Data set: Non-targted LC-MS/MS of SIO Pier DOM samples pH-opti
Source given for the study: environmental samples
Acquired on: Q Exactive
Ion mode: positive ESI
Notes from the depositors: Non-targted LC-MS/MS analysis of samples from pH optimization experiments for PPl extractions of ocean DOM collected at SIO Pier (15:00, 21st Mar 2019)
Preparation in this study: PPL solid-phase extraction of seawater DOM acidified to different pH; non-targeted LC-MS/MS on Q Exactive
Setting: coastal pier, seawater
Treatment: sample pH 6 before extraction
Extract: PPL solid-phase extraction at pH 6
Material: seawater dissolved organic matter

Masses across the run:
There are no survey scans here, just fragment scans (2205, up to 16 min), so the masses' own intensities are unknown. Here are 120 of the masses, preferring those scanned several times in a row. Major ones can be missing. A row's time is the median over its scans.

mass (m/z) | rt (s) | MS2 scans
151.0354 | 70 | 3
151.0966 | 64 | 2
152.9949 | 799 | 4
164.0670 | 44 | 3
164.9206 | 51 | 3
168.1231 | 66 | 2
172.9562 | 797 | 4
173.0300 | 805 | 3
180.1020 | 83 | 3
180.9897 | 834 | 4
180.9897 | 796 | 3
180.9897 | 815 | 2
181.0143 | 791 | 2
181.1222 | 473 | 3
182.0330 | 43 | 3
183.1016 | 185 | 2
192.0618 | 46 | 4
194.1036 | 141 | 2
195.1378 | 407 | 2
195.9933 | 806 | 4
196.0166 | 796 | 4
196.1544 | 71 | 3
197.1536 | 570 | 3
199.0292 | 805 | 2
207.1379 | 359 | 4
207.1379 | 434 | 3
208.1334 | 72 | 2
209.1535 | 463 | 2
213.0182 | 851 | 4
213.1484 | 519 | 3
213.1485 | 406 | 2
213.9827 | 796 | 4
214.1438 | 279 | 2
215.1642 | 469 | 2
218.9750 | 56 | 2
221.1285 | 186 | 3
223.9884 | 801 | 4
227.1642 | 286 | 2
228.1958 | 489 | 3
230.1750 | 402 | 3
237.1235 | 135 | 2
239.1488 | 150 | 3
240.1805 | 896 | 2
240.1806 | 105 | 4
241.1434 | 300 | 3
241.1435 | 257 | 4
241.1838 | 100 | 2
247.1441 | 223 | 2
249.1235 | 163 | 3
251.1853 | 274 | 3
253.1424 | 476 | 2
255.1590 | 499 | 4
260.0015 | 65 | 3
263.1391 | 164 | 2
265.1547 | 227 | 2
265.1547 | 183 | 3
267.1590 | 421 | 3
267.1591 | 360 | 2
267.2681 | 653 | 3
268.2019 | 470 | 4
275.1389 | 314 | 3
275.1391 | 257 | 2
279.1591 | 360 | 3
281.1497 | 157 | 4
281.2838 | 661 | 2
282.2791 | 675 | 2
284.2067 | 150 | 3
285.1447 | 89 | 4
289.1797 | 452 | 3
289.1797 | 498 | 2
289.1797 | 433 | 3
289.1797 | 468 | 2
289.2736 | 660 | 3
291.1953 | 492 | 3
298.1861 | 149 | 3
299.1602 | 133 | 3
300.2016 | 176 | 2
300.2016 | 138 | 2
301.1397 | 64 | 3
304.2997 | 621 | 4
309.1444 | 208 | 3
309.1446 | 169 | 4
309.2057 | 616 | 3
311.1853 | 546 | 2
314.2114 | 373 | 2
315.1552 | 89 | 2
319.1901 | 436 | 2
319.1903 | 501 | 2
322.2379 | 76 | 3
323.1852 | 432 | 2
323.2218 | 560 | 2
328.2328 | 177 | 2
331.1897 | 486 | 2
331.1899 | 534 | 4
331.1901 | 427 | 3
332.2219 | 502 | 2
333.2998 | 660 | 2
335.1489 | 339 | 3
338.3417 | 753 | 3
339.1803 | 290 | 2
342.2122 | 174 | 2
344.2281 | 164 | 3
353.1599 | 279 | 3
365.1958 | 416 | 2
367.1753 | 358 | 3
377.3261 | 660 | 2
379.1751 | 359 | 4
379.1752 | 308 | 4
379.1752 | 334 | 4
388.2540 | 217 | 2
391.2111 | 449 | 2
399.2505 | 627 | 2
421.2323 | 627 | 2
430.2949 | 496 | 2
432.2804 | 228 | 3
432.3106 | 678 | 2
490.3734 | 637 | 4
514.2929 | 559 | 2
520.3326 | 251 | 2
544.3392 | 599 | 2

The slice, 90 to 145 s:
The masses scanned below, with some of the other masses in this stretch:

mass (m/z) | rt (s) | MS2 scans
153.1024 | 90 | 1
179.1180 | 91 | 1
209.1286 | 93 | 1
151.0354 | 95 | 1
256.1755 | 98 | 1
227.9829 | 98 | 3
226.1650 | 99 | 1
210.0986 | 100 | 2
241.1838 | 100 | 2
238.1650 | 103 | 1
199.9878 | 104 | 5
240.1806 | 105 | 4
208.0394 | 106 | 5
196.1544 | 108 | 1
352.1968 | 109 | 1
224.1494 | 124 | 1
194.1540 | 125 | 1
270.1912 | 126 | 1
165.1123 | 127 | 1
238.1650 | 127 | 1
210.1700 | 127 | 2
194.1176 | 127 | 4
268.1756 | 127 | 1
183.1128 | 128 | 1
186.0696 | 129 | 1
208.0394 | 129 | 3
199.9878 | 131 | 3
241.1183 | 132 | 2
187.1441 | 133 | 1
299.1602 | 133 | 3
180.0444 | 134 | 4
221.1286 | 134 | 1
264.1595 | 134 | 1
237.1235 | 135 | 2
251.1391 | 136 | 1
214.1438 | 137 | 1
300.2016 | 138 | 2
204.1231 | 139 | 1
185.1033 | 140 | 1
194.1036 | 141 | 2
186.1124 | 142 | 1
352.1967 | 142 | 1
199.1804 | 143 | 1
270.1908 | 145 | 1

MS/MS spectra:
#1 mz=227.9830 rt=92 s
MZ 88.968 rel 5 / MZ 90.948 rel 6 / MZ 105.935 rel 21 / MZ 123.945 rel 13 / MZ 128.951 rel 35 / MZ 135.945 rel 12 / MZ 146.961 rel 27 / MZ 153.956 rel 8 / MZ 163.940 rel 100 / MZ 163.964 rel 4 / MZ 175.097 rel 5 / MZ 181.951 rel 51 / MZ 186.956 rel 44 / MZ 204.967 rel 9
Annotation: Reads as inorganic or metal-containing ion. Estimated probability 0.80.

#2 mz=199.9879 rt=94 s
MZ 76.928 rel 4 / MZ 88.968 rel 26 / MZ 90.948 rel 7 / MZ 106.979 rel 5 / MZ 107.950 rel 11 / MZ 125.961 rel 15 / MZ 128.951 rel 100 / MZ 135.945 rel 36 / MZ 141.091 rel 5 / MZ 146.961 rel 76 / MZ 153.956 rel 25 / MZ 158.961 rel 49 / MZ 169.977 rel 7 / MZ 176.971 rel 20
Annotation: Reads as inorganic or metal-containing ion. Estimated probability 0.80.

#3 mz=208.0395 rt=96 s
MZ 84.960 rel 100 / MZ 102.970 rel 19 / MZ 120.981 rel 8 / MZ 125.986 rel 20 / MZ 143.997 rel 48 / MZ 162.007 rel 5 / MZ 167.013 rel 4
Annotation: Likely calcium adduct ion: CaC7H10N3O2+. Estimated probability 0.80.

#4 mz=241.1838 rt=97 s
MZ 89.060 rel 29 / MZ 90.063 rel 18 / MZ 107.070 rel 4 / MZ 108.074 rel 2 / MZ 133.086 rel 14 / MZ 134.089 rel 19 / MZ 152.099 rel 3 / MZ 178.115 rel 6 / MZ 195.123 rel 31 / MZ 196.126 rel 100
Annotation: Composition C10H26NO5+; not identified further. The selected precursor is its M+1 isotope peak.

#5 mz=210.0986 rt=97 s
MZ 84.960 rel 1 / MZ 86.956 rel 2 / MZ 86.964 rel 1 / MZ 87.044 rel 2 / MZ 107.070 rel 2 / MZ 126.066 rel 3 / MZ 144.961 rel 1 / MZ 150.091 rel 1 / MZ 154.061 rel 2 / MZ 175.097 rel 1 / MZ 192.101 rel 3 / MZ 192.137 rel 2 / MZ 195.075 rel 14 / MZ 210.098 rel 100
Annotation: Tentative composition C8H12N5O2+. This spectrum alone may not be enough to confirm it. Estimated probability 0.82.
Chance of each structure for C8H11N5O2 [M+H]+: 8-hydroxy-6-imino-1,3,9-trimethylpurin-2-one, Cn1c(=N)c2nc(O)n(C)c2n(C)c1=O, p=0.05; 2-amino-6-methoxy-7,9-dimethylpurin-8-one, COc1nc(N)nc2c1n(C)c(=O)n2C, p=0.04; 8-Aminocaffeine, Cn1c(=O)c2c(nc(N)n2C)n(C)c1=O, p=0.03; something else, p=0.88
Peak assignments: 210.098 C8H12N5O2+ precursor; 195.075 C7H9N5O2+•; 154.061 C6H8N3O2+ (loss of C2H4N2); 126.066 C5H8N3O+ (loss of C3H4N2O); 87.044 C4H7O2+

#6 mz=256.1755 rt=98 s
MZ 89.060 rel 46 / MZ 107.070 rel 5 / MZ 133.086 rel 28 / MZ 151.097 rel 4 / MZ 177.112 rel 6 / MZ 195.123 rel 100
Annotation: Ion C10H26NO6+, likely [M+NH4]+ of C10H22O6; structure open. Estimated probability 0.97.
Chance of each structure for C10H22O6 [M+NH4]+: pentaethylene glycol, OCCOCCOCCOCCOCCO, p=0.18; CC(O)OCCOCCOCCOCCO (in silico), p=0.10; something else, p=0.72
Peak assignments: 195.123 C8H19O5+ (loss of C2H7NO); 177.112 C8H17O4+; 133.086 C6H13O3+; 107.070 C4H11O3+; 89.060 C4H9O2+

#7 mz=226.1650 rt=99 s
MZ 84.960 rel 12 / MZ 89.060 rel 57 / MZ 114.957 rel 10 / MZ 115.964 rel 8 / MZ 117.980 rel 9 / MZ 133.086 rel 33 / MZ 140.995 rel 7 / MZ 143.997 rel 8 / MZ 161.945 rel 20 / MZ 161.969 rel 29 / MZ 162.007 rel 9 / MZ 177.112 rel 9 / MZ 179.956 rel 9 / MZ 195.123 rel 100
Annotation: Tentative composition C9H24NO5+. This spectrum alone may not be enough to confirm it. Estimated probability 0.83.
Chance of each structure for C9H20O5 [M+NH4]+: COCCOCCOCCOCCO, p=0.47; something else, p=0.53
Peak assignments: 195.123 C8H19O5+ (loss of CH5N); 177.112 C8H17O4+; 133.086 C6H13O3+; 89.060 C4H9O2+

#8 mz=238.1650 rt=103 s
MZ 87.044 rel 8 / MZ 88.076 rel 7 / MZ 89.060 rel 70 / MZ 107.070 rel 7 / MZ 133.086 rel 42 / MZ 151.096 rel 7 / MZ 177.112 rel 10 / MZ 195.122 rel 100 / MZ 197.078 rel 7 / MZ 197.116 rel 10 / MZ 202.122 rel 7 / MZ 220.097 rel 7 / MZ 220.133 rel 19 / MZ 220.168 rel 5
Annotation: Composition C10H24NO5+; not identified further. Estimated probability 0.99.
Peak assignments: 195.122 C8H19O5+ (loss of C2H5N); 177.112 C8H17O4+ (loss of C2H7NO); 151.096 C6H15O4+ (loss of C4H9NO); 133.086 C6H13O3+; 107.070 C4H11O3+; 89.060 C4H9O2+; 88.076 C4H10NO+; 87.044 C4H7O2+

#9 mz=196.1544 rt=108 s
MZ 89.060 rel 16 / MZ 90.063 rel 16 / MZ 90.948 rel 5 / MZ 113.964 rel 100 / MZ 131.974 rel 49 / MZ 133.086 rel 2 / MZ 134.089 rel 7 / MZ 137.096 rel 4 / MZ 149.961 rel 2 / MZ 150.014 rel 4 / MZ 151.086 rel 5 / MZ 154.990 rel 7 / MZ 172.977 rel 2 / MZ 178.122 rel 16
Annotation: Reads as inorganic or metal-containing ion. Estimated probability 0.80.

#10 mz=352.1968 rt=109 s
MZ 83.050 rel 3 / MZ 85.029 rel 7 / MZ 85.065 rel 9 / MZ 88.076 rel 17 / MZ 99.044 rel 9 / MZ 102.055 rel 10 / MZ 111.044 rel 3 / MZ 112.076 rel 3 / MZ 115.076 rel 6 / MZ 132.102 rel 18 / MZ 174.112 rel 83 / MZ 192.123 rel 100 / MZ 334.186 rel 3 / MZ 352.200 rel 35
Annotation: Composition C15H30NO8+; not identified further. Estimated probability 0.99.
Peak assignments: 352.200 C15H30NO8+ precursor; 192.123 C8H18NO4+; 174.112 C8H16NO3+; 132.102 C6H14NO2+; 115.076 C6H11O2+; 102.055 C4H8NO2+; 99.044 C5H7O2+; 88.076 C4H10NO+; 85.065 C5H9O+; 85.029 C4H5O2+

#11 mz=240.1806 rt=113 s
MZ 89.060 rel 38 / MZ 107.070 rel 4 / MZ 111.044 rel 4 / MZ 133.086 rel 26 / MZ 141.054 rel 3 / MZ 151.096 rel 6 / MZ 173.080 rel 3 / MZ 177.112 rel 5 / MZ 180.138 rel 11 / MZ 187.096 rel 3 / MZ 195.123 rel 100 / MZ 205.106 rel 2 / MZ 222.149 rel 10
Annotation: Ion C10H26NO5+, likely [M+NH4]+ of C10H22O5; structure open. Estimated probability 0.92. Class: Organooxygen compounds.
Chance of each structure for C10H22O5 [M+NH4]+: 3,6,9,12-Tetraoxatetradecan-1-ol, CCOCCOCCOCCOCCO, p=0.43; something else, p=0.57
Peak assignments: 195.123 C8H19O5+ (loss of C2H7N); 177.112 C8H17O4+; 151.096 C6H15O4+ (loss of C4H11NO); 107.070 C4H11O3+; 89.060 C4H9O2+

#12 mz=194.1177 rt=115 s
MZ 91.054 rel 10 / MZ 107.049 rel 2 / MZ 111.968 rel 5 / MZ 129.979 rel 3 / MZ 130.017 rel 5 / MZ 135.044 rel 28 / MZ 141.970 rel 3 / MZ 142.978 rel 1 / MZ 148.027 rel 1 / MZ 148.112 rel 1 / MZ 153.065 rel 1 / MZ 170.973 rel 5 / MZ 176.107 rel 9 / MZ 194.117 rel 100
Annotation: Ion C11H16NO2+, likely [M+H]+ of C11H15NO2; structure open. Estimated probability 0.93.
Chance of each structure for C11H15NO2 [M+H]+: 2-phenyl-2-(propylamino)acetic acid, CCCNC(C(=O)O)c1ccccc1, p=0.14; 1,3-Benzodioxolylbutanamine, CCC(N)Cc1ccc2c(c1)OCO2, p=0.05; something else, p=0.81
Peak assignments: 194.117 C11H16NO2+ precursor; 176.107 C11H14NO+ (loss of H2O); 148.112 C10H14N+ (loss of CH2O2); 135.044 C8H7O2+ (loss of C3H9N); 107.049 C7H7O+ (loss of C4H9NO); 91.054 C7H7+

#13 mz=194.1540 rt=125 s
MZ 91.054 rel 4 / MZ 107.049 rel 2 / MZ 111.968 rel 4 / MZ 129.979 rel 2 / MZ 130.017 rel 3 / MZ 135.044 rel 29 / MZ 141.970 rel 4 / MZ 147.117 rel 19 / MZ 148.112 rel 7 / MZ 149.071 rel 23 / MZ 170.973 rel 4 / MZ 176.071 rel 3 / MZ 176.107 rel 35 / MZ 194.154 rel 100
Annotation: Ion C12H20NO+, likely [M+H]+ of C12H19NO; structure open.

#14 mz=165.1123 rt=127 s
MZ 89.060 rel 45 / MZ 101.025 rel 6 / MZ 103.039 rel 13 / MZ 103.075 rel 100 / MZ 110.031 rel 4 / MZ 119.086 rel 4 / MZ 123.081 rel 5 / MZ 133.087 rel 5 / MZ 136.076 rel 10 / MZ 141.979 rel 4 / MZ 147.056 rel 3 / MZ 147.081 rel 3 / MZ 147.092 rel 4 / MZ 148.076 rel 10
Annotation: [M+H]+ of C7H16O4, probably Triethylene glycol monomethyl ether, COCCOCCOCCO. Estimated probability 0.70.
Chance of each structure for C7H16O4 [M+H]+: Triethylene glycol monomethyl ether, COCCOCCOCCO, p=0.70; something else, p=0.30
Peak assignments: 133.087 C6H13O3+ (loss of CH4O); 103.075 C5H11O2+ from *CCOCCOC; 103.039 C4H7O3+; 89.060 C4H9O2+ (loss of C3H8O2)

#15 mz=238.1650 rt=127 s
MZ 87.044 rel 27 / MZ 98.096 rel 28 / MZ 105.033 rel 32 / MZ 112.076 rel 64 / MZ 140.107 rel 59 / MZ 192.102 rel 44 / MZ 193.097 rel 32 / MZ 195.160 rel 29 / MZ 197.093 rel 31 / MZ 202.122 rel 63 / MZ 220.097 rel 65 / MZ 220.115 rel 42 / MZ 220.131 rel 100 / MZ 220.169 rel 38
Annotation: Tentative composition C10H24NO5+. This spectrum alone may not be enough to confirm it.

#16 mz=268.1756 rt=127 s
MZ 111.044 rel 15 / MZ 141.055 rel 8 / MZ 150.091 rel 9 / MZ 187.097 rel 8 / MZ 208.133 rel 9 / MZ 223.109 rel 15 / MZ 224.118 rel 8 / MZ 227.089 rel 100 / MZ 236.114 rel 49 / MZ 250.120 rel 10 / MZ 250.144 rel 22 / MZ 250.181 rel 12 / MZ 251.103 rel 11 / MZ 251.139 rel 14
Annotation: Unassigned.

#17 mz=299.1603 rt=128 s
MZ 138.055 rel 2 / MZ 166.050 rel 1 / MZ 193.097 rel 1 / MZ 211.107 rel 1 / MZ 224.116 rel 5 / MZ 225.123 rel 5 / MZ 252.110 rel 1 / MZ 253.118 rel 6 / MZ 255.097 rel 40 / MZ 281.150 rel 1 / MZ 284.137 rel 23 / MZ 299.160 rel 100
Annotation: Ion C14H23N2O5+, likely [M+H]+ of C14H22N2O5; structure open. Estimated probability 0.97. Class: Carboxylic acids and derivatives.
Peak assignments: 299.160 C14H23N2O5+ precursor; 284.137 C13H20N2O5+•; 255.097 C11H15N2O5+ (loss of C3H8); 253.118 C12H17N2O4+ (loss of C2H6O); 225.123 C11H17N2O3+ (loss of C3H6O2); 224.116 C11H16N2O3+•; 138.055 C7H8NO2+

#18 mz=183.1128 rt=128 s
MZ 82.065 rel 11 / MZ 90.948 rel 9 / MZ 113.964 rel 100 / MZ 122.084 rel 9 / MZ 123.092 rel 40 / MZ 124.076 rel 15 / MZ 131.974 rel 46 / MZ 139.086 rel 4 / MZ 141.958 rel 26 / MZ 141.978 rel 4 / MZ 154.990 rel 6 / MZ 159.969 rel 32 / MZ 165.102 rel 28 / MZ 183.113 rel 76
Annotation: Tentative composition C9H15N2O2+. A better scan would help confirm this. Much of the strong signal is not assigned to this ion.

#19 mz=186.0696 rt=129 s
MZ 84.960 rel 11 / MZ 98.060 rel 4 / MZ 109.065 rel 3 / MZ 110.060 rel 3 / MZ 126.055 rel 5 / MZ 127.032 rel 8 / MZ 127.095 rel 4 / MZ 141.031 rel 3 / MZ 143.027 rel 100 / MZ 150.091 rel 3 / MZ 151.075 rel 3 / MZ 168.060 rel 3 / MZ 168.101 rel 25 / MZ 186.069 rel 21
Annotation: Ion C7H12N3OS+, likely [M+H]+ of C7H11N3OS; structure open. Estimated probability 0.83.
Peak assignments: 186.069 C7H12N3OS+ precursor; 143.027 C5H7N2OS+ (loss of C2H5N); 127.032 C5H7N2S+ (loss of C2H5NO); 98.060 C5H8NO+ (loss of C2H4N2S)

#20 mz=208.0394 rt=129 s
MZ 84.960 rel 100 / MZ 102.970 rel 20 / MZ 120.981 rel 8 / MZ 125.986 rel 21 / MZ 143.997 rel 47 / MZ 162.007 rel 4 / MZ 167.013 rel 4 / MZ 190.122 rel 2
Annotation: Likely calcium adduct ion: CaC7H10N3O2+. Estimated probability 0.80.

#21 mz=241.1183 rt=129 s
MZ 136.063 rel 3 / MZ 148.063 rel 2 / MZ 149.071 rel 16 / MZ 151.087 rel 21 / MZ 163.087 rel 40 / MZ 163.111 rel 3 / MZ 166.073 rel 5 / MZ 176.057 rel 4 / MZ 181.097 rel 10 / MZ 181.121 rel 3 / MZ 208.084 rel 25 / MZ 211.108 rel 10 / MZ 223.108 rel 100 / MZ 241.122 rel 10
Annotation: Ion C11H17N2O4+, likely [M+H]+ of C11H16N2O4; structure open. Estimated probability 0.98.
Peak assignments: 223.108 C11H15N2O3+ (loss of H2O); 211.108 C10H15N2O3+ (loss of CH2O); 208.084 C10H12N2O3+•; 181.097 C9H13N2O2+ (loss of C2H4O2); 163.087 C9H11N2O+ (loss of C2H6O3); 151.087 C8H11N2O+ (loss of C3H6O3); 149.071 C8H9N2O+ (loss of C3H8O3)

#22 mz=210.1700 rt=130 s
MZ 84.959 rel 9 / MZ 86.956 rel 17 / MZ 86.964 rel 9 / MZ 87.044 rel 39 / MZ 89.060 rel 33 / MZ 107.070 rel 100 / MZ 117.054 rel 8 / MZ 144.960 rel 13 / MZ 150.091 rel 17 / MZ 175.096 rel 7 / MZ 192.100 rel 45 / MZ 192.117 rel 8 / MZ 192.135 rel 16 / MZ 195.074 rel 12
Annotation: Tentative composition C9H24NO4+. Estimated probability 0.51.
Peak assignments: 107.070 C4H11O3+; 89.060 C4H9O2+; 87.044 C4H7O2+

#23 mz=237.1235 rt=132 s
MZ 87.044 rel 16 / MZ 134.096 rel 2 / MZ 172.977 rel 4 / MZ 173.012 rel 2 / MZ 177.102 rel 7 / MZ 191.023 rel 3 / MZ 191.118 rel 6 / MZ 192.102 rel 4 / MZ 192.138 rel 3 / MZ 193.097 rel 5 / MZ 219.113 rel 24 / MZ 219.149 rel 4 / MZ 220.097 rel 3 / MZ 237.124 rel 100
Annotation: Composition C12H17N2O3+; not identified further. Estimated probability 0.99.
Peak assignments: 237.124 C12H17N2O3+ precursor; 220.097 C12H14NO3+ (loss of NH3); 219.113 C12H15N2O2+ (loss of H2O); 193.097 C10H13N2O2+ (loss of C2H4O); 192.102 C11H14NO2+ (loss of CH3NO); 191.118 C11H15N2O+ (loss of CH2O2); 177.102 C10H13N2O+ (loss of C2H4O2); 134.096 C9H12N+; 87.044 C4H7O2+

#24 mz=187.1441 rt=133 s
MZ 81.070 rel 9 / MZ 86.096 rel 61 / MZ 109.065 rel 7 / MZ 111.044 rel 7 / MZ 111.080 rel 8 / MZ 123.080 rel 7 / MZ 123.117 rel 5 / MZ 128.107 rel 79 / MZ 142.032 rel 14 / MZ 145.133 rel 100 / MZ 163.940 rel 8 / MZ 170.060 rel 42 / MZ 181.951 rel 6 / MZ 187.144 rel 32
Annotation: [M+H]+ of C9H18N2O2. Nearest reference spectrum N-(5-acetamidopentyl)acetamide, O=C(C)NCCCCCNC(C)=O; the fit is partial, so an isomer is as likely.
Peak assignments: 187.144 C9H19N2O2+ precursor; 145.133 C7H17N2O+ (loss of C2H2O); 128.107 C7H14NO+ (loss of C2H5NO); 86.096 C5H12N+

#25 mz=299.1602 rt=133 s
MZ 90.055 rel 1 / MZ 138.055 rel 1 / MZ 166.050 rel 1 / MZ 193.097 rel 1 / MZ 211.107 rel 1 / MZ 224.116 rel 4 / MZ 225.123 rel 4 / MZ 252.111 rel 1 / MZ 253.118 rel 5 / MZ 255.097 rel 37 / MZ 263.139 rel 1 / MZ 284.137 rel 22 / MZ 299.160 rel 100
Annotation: Ion C14H23N2O5+, likely [M+H]+ of C14H22N2O5; structure open. Estimated probability 0.92.
Peak assignments: 299.160 C14H23N2O5+ precursor; 284.137 C13H20N2O5+•; 255.097 C11H15N2O5+ (loss of C3H8); 253.118 C12H17N2O4+ (loss of C2H6O); 225.123 C11H17N2O3+ (loss of C3H6O2)

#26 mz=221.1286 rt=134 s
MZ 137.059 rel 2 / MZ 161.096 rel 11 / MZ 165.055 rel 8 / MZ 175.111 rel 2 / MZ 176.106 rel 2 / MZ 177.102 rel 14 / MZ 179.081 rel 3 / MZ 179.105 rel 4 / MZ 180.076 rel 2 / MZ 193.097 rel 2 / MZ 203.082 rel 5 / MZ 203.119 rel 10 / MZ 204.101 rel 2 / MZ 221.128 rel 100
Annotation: Composition C12H17N2O2+; not identified further. Estimated probability 0.95.
Peak assignments: 221.128 C12H17N2O2+ precursor; 204.101 C12H14NO2+ (loss of NH3); 193.097 C10H13N2O2+ (loss of C2H4); 179.081 C9H11N2O2+ (loss of C3H6); 177.102 C10H13N2O+ (loss of C2H4O); 176.106 C11H14NO+ (loss of CH3NO); 161.096 C11H13O+ (loss of CH4N2O); 137.059 C8H9O2+ (loss of C4H8N2)

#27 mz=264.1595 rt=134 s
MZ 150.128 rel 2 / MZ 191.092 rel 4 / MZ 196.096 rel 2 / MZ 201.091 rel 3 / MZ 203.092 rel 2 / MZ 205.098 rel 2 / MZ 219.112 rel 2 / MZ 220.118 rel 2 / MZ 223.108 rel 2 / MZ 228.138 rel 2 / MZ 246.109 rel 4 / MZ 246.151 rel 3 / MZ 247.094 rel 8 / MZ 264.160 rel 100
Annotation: Ion C15H22NO3+, likely [M+H]+ of C15H21NO3; structure open.

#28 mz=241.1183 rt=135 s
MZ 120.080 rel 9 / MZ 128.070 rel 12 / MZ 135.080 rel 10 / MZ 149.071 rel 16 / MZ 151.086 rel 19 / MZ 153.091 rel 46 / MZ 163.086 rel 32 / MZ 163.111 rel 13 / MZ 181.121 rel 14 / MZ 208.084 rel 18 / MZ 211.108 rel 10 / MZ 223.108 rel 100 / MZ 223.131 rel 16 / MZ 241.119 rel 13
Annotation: Ion C11H17N2O4+, likely [M+H]+ of C11H16N2O4; structure open. Estimated probability 0.95.
Peak assignments: 241.119 C11H17N2O4+ precursor; 223.108 C11H15N2O3+ (loss of H2O); 211.108 C10H15N2O3+ (loss of CH2O); 208.084 C10H12N2O3+•; 163.086 C9H11N2O+ (loss of C2H6O3); 153.091 C9H13O2+ (loss of C2H4N2O2); 151.086 C8H11N2O+ (loss of C3H6O3); 149.071 C8H9N2O+ (loss of C3H8O3); 135.080 C9H11O+; 128.070 C6H10NO2+; 120.080 C8H10N+

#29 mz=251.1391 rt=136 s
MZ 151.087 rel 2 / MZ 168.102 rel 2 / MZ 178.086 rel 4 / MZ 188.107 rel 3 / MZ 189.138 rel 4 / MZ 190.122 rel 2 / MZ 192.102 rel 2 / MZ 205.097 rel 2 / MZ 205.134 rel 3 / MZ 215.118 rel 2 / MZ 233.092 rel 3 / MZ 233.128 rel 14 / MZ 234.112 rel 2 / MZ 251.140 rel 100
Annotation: Composition C13H19N2O3+; not identified further. Estimated probability 0.99.
Peak assignments: 251.140 C13H19N2O3+ precursor; 234.112 C13H16NO3+ (loss of NH3); 233.128 C13H17N2O2+ (loss of H2O); 215.118 C13H15N2O+ (loss of 2 H2O); 205.134 C12H17N2O+ (loss of CH2O2); 205.097 C11H13N2O2+ (loss of C2H6O); 192.102 C11H14NO2+ (loss of C2H5NO); 190.122 C12H16NO+ (loss of CH3NO2); 189.138 C12H17N2+ (loss of CH2O3); 188.107 C12H14NO+ (loss of CH5NO2); 178.086 C10H12NO2+ (loss of C3H7NO); 168.102 C9H14NO2+ (loss of C4H5NO); 151.087 C8H11N2O+

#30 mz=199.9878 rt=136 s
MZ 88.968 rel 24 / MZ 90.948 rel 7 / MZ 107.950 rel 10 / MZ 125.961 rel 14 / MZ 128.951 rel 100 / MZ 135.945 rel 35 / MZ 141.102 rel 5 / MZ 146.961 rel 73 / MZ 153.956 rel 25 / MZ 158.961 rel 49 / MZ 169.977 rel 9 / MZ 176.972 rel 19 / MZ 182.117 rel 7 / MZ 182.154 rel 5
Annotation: Reads as inorganic or metal-containing ion. Estimated probability 0.80.

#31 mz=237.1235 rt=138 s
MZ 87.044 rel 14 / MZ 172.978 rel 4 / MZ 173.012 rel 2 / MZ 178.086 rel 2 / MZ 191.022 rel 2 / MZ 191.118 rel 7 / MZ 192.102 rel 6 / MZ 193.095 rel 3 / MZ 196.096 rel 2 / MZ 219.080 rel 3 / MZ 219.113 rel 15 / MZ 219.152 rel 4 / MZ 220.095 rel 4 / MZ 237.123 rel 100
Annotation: Composition C12H17N2O3+; not identified further. Estimated probability 0.99.
Peak assignments: 237.123 C12H17N2O3+ precursor; 219.113 C12H15N2O2+ (loss of H2O); 196.096 C10H14NO3+ (loss of C2H3N); 192.102 C11H14NO2+ (loss of CH3NO); 191.118 C11H15N2O+ (loss of CH2O2); 178.086 C10H12NO2+ (loss of C2H5NO); 87.044 C4H7O2+

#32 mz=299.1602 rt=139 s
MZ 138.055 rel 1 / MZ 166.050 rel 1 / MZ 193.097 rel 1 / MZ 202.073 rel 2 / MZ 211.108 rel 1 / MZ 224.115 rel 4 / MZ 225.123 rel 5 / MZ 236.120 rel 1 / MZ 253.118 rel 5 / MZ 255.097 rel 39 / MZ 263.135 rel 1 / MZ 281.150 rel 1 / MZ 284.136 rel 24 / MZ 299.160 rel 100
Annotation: Ion C14H23N2O5+, likely [M+H]+ of C14H22N2O5; structure open. Estimated probability 0.96. Class: Carboxylic acids and derivatives.
Peak assignments: 299.160 C14H23N2O5+ precursor; 284.136 C13H20N2O5+•; 255.097 C11H15N2O5+ (loss of C3H8); 253.118 C12H17N2O4+ (loss of C2H6O); 225.123 C11H17N2O3+ (loss of C3H6O2); 224.115 C11H16N2O3+•

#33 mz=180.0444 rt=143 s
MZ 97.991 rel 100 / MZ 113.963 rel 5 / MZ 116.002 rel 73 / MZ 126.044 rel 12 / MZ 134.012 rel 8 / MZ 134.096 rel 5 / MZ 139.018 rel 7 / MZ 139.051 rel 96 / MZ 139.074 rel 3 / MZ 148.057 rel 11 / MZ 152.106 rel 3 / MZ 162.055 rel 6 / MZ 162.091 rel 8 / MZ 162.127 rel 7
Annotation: Likely calcium adduct ion: CaC6H10N3O+. A better scan would help confirm this. Estimated probability 0.88.

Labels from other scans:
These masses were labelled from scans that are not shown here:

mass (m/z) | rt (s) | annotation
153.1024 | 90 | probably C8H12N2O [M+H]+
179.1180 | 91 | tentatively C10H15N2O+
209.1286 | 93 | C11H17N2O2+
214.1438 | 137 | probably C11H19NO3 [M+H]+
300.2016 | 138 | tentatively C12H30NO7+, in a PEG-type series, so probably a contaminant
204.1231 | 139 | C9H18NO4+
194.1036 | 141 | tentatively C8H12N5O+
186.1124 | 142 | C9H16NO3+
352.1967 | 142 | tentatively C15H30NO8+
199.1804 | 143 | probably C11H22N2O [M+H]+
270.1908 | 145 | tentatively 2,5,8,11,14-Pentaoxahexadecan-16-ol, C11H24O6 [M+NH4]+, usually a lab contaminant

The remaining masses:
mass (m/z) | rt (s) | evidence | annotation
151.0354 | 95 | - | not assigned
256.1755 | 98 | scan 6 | probably C10H22O6 [M+NH4]+
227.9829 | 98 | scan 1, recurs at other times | probably an inorganic or metal-containing ion (perhaps background, or a peak's tail)
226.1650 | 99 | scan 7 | tentatively C9H24NO5+
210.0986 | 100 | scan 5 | tentatively C8H12N5O2+
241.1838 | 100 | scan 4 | perhaps an isotope peak of C10H26NO5+
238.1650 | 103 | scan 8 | C10H24NO5+
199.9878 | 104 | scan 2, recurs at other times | probably an inorganic or metal-containing ion (perhaps background, or a peak's tail)
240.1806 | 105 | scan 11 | probably C10H22O5 [M+NH4]+
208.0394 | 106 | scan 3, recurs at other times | probably a calcium adduct ion (perhaps background, or a peak's tail)
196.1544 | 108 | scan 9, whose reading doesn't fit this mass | not assigned
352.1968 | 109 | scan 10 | C15H30NO8+
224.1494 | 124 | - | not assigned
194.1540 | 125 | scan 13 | probably C12H19NO [M+H]+
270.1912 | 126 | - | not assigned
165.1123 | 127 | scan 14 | likely Triethylene glycol monomethyl ether, C7H16O4 [M+H]+, usually a lab contaminant
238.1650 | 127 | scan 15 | tentatively C10H24NO5+
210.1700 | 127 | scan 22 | tentatively C9H24NO4+
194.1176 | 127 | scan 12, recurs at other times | probably C11H15NO2 [M+H]+ (perhaps background, or a peak's tail)
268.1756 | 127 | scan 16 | not assigned
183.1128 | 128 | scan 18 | tentatively C9H15N2O2+ (the spectrum may be mixed)
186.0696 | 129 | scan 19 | probably C7H11N3OS [M+H]+
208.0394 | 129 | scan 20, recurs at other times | probably a calcium adduct ion (perhaps background, or a peak's tail)
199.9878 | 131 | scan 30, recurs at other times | probably an inorganic or metal-containing ion (perhaps background, or a peak's tail)
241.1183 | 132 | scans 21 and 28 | probably C11H16N2O4 [M+H]+
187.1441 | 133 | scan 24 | tentatively N-(5-acetamidopentyl)acetamide or an isomer, C9H18N2O2 [M+H]+
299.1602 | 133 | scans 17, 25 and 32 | probably C14H22N2O5 [M+H]+
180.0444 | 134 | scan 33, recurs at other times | probably a calcium adduct ion (perhaps background, or a peak's tail)
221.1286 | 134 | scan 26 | C12H17N2O2+
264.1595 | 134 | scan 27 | probably C15H21NO3 [M+H]+
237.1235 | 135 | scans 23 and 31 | C12H17N2O3+
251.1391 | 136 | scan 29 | C13H19N2O3+
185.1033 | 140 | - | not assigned